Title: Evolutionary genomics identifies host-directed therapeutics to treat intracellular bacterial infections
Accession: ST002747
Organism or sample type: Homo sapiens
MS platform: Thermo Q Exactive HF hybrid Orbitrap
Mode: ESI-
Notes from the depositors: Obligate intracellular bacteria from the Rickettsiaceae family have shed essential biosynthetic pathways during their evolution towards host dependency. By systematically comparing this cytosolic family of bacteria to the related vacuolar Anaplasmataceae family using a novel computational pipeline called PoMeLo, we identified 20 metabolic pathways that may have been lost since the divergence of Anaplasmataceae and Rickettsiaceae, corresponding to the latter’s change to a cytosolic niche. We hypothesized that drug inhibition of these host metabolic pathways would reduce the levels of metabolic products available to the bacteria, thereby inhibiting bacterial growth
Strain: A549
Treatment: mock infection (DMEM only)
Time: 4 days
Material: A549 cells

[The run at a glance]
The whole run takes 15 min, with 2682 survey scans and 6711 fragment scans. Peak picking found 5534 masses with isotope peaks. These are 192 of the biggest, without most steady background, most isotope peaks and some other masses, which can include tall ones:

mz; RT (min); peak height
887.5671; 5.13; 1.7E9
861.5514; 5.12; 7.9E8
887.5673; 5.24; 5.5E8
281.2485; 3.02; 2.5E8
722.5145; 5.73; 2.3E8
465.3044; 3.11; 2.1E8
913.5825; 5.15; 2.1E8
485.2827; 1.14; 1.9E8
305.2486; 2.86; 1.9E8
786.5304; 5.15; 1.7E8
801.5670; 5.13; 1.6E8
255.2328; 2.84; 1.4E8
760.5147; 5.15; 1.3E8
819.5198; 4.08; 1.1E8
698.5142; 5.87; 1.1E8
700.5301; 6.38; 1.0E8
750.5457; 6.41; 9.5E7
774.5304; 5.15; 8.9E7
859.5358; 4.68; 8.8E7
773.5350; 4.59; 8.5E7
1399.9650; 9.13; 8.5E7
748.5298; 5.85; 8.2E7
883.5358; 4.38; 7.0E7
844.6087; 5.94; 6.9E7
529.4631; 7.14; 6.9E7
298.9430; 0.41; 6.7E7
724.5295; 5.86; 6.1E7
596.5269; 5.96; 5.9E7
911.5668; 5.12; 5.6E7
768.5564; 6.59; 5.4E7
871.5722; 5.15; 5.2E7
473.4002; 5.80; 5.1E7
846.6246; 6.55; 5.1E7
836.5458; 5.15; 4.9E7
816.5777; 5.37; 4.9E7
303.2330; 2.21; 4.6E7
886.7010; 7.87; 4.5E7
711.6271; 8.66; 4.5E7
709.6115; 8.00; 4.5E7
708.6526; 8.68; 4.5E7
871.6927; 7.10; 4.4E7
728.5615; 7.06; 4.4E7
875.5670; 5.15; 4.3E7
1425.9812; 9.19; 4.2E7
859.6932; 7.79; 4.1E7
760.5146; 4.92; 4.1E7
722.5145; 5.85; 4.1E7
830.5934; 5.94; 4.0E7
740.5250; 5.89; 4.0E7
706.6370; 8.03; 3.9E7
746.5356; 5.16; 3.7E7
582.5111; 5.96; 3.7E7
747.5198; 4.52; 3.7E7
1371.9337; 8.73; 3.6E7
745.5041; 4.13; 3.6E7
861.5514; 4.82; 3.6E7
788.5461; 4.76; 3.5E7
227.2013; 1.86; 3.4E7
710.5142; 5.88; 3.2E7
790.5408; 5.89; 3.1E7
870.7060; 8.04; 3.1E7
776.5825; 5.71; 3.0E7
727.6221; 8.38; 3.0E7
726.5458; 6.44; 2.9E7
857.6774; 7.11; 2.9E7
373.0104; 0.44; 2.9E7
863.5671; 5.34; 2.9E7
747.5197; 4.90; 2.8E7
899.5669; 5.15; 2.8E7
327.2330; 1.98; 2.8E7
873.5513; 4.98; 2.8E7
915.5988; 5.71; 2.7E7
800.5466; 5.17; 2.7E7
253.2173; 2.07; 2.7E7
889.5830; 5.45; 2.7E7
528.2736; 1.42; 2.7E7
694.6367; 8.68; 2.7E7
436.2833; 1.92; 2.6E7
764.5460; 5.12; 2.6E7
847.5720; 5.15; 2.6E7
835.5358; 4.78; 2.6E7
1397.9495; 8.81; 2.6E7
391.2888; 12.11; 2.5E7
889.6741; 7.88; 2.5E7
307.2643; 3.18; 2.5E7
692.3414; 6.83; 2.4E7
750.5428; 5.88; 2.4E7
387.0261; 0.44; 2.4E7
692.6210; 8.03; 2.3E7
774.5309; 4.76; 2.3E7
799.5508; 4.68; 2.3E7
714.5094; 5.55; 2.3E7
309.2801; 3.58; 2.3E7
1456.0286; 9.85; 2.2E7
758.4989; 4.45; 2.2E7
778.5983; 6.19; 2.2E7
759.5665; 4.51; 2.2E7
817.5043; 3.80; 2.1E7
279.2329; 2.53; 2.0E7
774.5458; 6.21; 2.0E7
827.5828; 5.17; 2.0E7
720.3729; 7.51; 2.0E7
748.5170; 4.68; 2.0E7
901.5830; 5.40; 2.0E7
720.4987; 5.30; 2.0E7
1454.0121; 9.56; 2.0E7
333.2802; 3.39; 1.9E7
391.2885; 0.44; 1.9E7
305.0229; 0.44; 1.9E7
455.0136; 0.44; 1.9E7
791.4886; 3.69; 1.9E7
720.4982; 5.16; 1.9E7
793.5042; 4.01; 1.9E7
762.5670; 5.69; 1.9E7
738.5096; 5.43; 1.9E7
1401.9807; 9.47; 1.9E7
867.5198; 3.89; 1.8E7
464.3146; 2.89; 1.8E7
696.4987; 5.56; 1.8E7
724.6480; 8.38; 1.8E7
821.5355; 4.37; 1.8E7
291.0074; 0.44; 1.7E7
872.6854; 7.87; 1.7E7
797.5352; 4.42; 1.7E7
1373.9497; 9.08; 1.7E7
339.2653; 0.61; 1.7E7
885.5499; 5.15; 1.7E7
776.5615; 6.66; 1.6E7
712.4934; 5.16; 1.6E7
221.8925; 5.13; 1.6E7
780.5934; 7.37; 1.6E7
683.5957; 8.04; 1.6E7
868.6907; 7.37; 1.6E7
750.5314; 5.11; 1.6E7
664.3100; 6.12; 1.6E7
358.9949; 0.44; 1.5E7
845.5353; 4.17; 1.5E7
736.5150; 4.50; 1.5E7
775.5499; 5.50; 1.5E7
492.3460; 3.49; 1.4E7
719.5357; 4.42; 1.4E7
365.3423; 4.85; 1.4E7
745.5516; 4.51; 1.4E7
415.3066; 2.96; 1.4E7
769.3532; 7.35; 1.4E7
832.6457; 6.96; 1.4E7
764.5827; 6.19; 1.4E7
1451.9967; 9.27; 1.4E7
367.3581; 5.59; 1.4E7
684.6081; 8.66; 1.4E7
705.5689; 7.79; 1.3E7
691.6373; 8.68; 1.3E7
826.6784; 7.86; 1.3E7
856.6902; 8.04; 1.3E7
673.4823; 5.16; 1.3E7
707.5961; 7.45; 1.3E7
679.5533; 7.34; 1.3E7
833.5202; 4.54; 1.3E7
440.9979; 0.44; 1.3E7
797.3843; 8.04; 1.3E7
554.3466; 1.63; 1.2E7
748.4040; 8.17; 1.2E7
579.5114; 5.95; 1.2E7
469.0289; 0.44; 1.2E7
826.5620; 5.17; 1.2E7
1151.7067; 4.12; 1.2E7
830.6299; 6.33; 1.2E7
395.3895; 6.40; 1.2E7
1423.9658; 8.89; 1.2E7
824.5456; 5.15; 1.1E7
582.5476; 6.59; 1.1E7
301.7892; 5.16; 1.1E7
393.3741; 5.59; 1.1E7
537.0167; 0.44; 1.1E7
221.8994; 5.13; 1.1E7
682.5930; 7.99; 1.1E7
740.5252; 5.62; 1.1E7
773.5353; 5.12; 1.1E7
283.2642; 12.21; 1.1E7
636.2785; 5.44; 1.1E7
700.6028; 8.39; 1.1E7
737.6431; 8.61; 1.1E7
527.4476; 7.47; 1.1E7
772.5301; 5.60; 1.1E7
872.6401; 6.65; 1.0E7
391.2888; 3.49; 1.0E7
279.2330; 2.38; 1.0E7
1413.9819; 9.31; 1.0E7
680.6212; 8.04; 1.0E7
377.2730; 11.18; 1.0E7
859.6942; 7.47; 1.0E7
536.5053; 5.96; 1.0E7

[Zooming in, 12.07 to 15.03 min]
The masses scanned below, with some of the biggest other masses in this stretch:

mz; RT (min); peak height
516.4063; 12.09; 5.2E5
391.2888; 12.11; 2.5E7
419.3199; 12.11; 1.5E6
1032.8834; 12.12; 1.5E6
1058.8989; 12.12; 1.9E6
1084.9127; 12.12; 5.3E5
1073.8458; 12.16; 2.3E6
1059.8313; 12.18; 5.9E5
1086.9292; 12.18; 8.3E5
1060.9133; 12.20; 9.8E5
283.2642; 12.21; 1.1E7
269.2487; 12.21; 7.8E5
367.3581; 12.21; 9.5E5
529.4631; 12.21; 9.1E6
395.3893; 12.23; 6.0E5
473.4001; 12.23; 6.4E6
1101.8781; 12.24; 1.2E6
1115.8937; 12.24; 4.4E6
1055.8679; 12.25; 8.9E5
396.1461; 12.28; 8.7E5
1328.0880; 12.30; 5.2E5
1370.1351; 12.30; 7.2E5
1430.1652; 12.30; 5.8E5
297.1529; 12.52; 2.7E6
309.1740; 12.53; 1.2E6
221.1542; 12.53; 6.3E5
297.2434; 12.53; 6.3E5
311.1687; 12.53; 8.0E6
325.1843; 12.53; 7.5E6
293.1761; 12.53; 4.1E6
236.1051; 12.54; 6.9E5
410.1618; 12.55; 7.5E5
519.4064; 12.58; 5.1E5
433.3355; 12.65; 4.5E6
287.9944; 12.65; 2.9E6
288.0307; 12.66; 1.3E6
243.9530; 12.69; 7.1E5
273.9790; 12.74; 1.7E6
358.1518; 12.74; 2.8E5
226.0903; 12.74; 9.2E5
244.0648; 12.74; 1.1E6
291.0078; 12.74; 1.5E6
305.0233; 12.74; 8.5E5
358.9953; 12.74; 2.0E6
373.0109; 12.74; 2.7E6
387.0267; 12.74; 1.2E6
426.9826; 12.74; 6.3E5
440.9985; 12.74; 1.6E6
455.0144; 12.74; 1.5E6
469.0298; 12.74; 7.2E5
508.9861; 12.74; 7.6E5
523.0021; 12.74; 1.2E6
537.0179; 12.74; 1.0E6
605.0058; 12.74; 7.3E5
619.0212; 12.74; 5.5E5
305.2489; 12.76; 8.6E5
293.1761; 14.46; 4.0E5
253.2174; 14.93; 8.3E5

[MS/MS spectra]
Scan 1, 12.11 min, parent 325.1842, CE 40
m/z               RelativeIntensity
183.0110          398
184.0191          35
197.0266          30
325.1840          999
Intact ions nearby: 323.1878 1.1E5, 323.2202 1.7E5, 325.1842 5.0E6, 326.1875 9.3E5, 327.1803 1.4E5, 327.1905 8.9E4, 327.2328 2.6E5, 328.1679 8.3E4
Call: Likely formula C18H30O3S ([M-H]-, ion C18H29O3S-). Likely class: Benzene and substituted derivatives. A better scan would help confirm this.
Possible structures for C18H30O3S [M-H]- (probability):
  4-dodecan-3-ylbenzenesulfonic acid, CCCCCCCCCC(CC)c1ccc(S(=O)(=O)O)cc1: 0.16
  4-dodecan-6-ylbenzenesulfonic acid, CCCCCCC(CCCCC)c1ccc(S(=O)(=O)O)cc1: 0.11
  4-dodecan-2-ylbenzenesulfonic acid, CCCCCCCCCCC(C)c1ccc(S(=O)(=O)O)cc1: 0.06
  Dodecylbenzenesulfonic acid, CCCCCCCCCCCCc1ccc(S(=O)(=O)O)cc1: 0.05
  something else: 0.62

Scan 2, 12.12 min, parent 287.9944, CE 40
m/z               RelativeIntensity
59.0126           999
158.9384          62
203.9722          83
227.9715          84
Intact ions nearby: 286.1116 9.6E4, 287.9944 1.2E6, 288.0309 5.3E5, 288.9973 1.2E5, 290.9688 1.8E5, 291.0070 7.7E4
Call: Candidate ion formulas, none certain: C8H6N3O7S- 0.15.

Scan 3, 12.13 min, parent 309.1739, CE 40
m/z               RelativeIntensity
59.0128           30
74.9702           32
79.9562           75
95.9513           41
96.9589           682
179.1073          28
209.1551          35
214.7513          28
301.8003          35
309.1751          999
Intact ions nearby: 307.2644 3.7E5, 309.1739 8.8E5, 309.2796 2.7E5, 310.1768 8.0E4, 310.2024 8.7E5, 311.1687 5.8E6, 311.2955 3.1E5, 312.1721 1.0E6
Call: Composition C14H29O5S-; not identified further. A better scan would help confirm this.

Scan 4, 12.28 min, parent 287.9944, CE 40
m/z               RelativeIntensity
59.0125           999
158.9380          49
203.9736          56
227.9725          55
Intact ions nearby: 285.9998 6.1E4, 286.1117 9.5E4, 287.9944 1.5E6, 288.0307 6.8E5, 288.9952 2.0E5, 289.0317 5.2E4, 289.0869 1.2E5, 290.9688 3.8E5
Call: Candidate ion formulas, none certain: C8H6N3O7S- 0.12; C8H8N3O5P2- 0.09.

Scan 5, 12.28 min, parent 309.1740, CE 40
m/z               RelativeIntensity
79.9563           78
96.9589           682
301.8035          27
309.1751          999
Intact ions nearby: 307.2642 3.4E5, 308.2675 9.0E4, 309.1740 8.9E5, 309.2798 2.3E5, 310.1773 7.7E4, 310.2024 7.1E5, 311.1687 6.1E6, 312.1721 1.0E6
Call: Composition C14H29O5S-; not identified further. A better scan would help confirm this.

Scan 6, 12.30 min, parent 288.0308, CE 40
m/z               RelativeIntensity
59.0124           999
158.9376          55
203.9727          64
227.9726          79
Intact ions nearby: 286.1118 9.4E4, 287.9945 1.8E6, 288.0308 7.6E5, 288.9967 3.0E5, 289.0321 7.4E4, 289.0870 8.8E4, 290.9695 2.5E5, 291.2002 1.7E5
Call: Candidate ion formulas, none certain: C9H10N3O6S- 0.10. The spectrum may be mixed.

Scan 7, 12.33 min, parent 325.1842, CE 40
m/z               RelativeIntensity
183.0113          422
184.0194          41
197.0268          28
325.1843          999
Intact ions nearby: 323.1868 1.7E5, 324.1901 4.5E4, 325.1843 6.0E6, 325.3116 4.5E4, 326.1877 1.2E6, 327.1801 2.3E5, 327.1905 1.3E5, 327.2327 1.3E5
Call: Peaks explained: 197.0268 C9H9O3S-, 183.0113 C8H7O3S-. Tentatively 4-dodecan-6-ylbenzenesulfonic acid, CCCCCCC(CCCCC)c1ccc(S(=O)(=O)O)cc1 or a related isomer (C18H30O3S, [M-H]-). Likely class: Benzene and substituted derivatives.

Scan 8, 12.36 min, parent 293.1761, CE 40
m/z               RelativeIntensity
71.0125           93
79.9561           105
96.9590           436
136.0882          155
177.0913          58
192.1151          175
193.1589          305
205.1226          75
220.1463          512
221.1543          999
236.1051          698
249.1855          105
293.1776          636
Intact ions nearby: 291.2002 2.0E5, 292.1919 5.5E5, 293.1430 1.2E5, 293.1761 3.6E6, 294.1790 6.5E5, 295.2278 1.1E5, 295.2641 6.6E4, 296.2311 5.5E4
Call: Mass differences fit CO2 to 249.1855. Candidate ion formulas, none certain: C17H25O4- 0.89. If C17H25O4-: assigned product ions: 221.1543 C14H21O2-, 193.1589 C13H21O-. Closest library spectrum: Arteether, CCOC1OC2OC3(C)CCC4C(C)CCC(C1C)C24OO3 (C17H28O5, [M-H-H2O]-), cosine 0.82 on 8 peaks; too weak to name it.

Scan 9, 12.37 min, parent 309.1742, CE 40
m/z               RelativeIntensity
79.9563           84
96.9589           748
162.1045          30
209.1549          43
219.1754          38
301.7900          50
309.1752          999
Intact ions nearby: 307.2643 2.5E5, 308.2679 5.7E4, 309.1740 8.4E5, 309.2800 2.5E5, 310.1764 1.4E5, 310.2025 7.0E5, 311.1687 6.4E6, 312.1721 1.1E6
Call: Composition C14H29O5S-; not identified further. A better scan would help confirm this.

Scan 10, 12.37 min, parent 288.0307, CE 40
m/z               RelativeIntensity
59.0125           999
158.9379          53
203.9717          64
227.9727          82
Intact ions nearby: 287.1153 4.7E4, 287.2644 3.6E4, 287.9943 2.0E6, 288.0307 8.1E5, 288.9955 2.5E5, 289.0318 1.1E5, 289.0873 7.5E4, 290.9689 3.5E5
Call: Candidate ion formulas, none certain: C9H10N3O6S- 0.10. The spectrum may be mixed.

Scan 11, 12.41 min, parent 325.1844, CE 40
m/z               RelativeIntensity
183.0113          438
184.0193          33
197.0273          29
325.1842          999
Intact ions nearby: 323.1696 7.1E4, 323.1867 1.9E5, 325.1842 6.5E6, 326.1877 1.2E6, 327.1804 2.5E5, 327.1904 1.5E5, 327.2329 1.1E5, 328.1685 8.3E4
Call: Assigned product ions: 197.0273 C9H9O3S-, 183.0113 C8H7O3S-. Tentatively 4-dodecan-6-ylbenzenesulfonic acid, CCCCCCC(CCCCC)c1ccc(S(=O)(=O)O)cc1 or a related isomer (C18H30O3S, [M-H]-). Likely class: Benzene and substituted derivatives.

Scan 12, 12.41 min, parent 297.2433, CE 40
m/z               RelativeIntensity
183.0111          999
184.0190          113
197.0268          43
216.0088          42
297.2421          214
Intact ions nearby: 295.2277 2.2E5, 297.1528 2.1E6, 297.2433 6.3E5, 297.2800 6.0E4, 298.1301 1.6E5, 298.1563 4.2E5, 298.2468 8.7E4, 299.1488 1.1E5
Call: Composition C18H33O3-; not identified further. The spectrum may be mixed.

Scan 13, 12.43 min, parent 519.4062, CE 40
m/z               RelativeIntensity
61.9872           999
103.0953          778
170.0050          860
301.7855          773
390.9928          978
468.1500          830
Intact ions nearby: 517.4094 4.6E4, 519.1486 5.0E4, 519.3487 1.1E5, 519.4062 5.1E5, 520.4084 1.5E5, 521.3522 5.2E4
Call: Composition C32H55O5-; not identified further. A better scan would help confirm this. Much of the strong signal is not assigned to this ion.

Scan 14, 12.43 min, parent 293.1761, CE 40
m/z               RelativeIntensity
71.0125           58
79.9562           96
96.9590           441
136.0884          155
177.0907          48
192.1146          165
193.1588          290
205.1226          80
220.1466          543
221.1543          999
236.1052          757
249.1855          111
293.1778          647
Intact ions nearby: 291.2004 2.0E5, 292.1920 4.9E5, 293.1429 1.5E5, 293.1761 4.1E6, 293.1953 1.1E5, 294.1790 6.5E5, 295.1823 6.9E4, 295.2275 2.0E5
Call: Mass differences fit CO2 to 249.1855. Candidate ion formulas, none certain: C17H25O4- 0.93. If C17H25O4-: fragment formulas: 221.1543 C14H21O2-, 193.1588 C13H21O-. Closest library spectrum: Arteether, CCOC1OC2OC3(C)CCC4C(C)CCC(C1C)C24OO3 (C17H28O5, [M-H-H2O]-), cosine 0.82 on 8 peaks; too weak to name it.

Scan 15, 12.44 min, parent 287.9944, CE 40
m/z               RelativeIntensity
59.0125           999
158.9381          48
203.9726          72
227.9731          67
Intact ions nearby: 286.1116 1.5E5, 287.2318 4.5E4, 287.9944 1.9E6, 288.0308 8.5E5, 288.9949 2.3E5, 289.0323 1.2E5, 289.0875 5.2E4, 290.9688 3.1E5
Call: Candidate ion formulas, none certain: C8H8N3O5P2- 0.09.

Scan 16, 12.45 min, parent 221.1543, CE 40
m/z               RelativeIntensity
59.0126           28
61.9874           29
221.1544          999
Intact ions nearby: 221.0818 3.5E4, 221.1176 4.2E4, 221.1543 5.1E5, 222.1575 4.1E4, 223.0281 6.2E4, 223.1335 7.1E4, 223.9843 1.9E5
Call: Best ion formula, uncertain: C14H21O2-. A better scan would help confirm this.

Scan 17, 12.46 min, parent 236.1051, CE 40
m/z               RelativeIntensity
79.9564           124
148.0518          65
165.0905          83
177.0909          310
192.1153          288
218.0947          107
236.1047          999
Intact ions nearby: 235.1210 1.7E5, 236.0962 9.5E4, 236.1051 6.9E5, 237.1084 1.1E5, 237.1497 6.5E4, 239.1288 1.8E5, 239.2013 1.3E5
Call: Mass differences fit H2O to 218.0947, CO2 to 192.1153.

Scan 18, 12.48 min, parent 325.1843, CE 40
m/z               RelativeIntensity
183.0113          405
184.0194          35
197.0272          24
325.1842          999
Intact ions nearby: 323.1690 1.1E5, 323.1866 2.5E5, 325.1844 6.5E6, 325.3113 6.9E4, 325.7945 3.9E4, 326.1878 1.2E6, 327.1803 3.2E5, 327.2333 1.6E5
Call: Fragment formulas: 197.0272 C9H9O3S-, 183.0113 C8H7O3S-. Tentatively 4-dodecan-6-ylbenzenesulfonic acid, CCCCCCC(CCCCC)c1ccc(S(=O)(=O)O)cc1 or a related isomer (C18H30O3S, [M-H]-). Likely class: Benzene and substituted derivatives.

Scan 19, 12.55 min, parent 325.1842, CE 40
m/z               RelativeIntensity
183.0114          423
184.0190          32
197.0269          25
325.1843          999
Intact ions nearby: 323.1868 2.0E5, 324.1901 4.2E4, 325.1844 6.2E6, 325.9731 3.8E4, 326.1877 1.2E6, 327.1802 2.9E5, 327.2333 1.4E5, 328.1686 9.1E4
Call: Assigned product ions: 197.0269 C9H9O3S-, 183.0114 C8H7O3S-. Tentatively 4-dodecan-6-ylbenzenesulfonic acid, CCCCCCC(CCCCC)c1ccc(S(=O)(=O)O)cc1 or a related isomer (C18H30O3S, [M-H]-). Likely class: Benzene and substituted derivatives.

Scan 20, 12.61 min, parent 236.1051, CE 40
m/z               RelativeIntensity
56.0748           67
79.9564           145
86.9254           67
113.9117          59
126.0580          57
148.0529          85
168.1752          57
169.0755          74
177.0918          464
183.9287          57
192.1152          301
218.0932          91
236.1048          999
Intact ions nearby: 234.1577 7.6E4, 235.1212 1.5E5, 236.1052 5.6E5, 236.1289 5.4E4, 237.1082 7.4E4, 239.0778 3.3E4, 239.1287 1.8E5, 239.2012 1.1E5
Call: Mass differences fit H2O to 218.0932, CO2 to 192.1152.

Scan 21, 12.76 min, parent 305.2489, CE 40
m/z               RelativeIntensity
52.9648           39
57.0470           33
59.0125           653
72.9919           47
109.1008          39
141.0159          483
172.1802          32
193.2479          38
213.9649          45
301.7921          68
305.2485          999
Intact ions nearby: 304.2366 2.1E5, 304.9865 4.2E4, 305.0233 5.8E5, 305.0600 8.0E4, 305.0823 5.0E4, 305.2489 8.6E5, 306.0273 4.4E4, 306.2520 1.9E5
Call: Best ion formula, uncertain: C20H33O2-. A better scan would help confirm this.

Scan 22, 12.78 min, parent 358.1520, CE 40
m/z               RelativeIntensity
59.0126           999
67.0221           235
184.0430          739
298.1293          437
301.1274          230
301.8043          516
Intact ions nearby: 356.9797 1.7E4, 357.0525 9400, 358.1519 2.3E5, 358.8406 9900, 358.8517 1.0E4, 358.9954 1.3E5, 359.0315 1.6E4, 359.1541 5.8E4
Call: Mass differences fit C2H4O2 to 298.1293. Best ion formula, uncertain: C16H24NO8-.

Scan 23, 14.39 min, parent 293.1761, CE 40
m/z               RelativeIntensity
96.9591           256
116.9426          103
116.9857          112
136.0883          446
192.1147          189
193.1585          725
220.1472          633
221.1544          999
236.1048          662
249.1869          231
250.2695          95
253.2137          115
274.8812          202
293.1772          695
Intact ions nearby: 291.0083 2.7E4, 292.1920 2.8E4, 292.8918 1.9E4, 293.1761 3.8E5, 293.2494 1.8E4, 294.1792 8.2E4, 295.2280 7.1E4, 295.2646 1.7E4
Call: Best ion formula, uncertain: C17H25O4-. This spectrum alone may not be enough to confirm it.

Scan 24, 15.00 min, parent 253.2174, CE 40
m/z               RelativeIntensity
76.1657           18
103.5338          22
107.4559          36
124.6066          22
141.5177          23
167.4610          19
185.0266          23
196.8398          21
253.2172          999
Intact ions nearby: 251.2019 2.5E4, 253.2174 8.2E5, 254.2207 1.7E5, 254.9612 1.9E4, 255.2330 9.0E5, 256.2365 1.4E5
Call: Best ion formula, uncertain: C16H29O2-. A better scan would help confirm this.

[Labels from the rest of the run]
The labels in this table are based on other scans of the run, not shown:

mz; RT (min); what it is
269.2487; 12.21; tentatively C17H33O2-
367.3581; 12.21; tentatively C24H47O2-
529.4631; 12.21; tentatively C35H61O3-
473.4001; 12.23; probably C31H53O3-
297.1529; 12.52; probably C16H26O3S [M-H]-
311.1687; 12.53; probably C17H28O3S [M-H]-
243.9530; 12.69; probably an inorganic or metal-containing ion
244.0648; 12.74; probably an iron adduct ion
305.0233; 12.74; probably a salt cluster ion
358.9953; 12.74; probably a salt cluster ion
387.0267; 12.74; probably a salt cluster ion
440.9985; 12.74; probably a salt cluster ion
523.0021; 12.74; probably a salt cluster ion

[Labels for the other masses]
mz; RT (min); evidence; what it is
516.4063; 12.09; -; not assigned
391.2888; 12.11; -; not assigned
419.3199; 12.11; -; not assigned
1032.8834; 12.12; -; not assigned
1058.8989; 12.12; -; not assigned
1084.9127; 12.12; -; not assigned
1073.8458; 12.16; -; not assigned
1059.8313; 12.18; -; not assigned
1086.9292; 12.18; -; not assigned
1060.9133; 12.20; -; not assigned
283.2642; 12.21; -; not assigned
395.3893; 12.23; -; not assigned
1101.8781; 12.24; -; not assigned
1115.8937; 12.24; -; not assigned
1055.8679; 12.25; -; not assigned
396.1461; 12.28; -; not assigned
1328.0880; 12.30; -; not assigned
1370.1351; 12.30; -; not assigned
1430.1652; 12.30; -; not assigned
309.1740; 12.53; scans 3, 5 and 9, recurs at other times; probably C14H29O5S- (perhaps background, or a peak's tail)
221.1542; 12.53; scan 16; tentatively C14H21O2-
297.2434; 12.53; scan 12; probably C18H33O3- (the spectrum may be mixed)
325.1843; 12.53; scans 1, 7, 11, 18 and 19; tentatively 4-dodecan-6-ylbenzenesulfonic acid or an isomer, C18H30O3S [M-H]-, usually a lab contaminant
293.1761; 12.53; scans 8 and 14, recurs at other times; not assigned (perhaps background, or a peak's tail)
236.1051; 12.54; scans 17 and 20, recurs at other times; not assigned (perhaps background, or a peak's tail)
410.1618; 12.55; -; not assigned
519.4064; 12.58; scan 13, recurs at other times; probably C32H55O5- (the spectrum may be mixed) (perhaps background, or a peak's tail)
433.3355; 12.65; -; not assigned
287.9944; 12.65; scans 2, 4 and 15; not assigned
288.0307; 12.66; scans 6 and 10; not assigned
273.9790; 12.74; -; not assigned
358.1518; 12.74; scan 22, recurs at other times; tentatively C16H24NO8- (perhaps background, or a peak's tail)
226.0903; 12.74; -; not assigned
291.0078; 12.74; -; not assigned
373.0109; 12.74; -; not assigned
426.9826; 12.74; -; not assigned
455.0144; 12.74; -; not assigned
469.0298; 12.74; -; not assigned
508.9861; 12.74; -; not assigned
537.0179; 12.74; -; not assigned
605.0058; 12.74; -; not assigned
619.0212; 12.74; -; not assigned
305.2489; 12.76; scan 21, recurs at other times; tentatively C20H33O2- (perhaps background, or a peak's tail)
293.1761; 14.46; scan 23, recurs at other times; tentatively C17H25O4- (perhaps background, or a peak's tail)
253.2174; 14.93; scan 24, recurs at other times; tentatively C16H29O2- (perhaps background, or a peak's tail)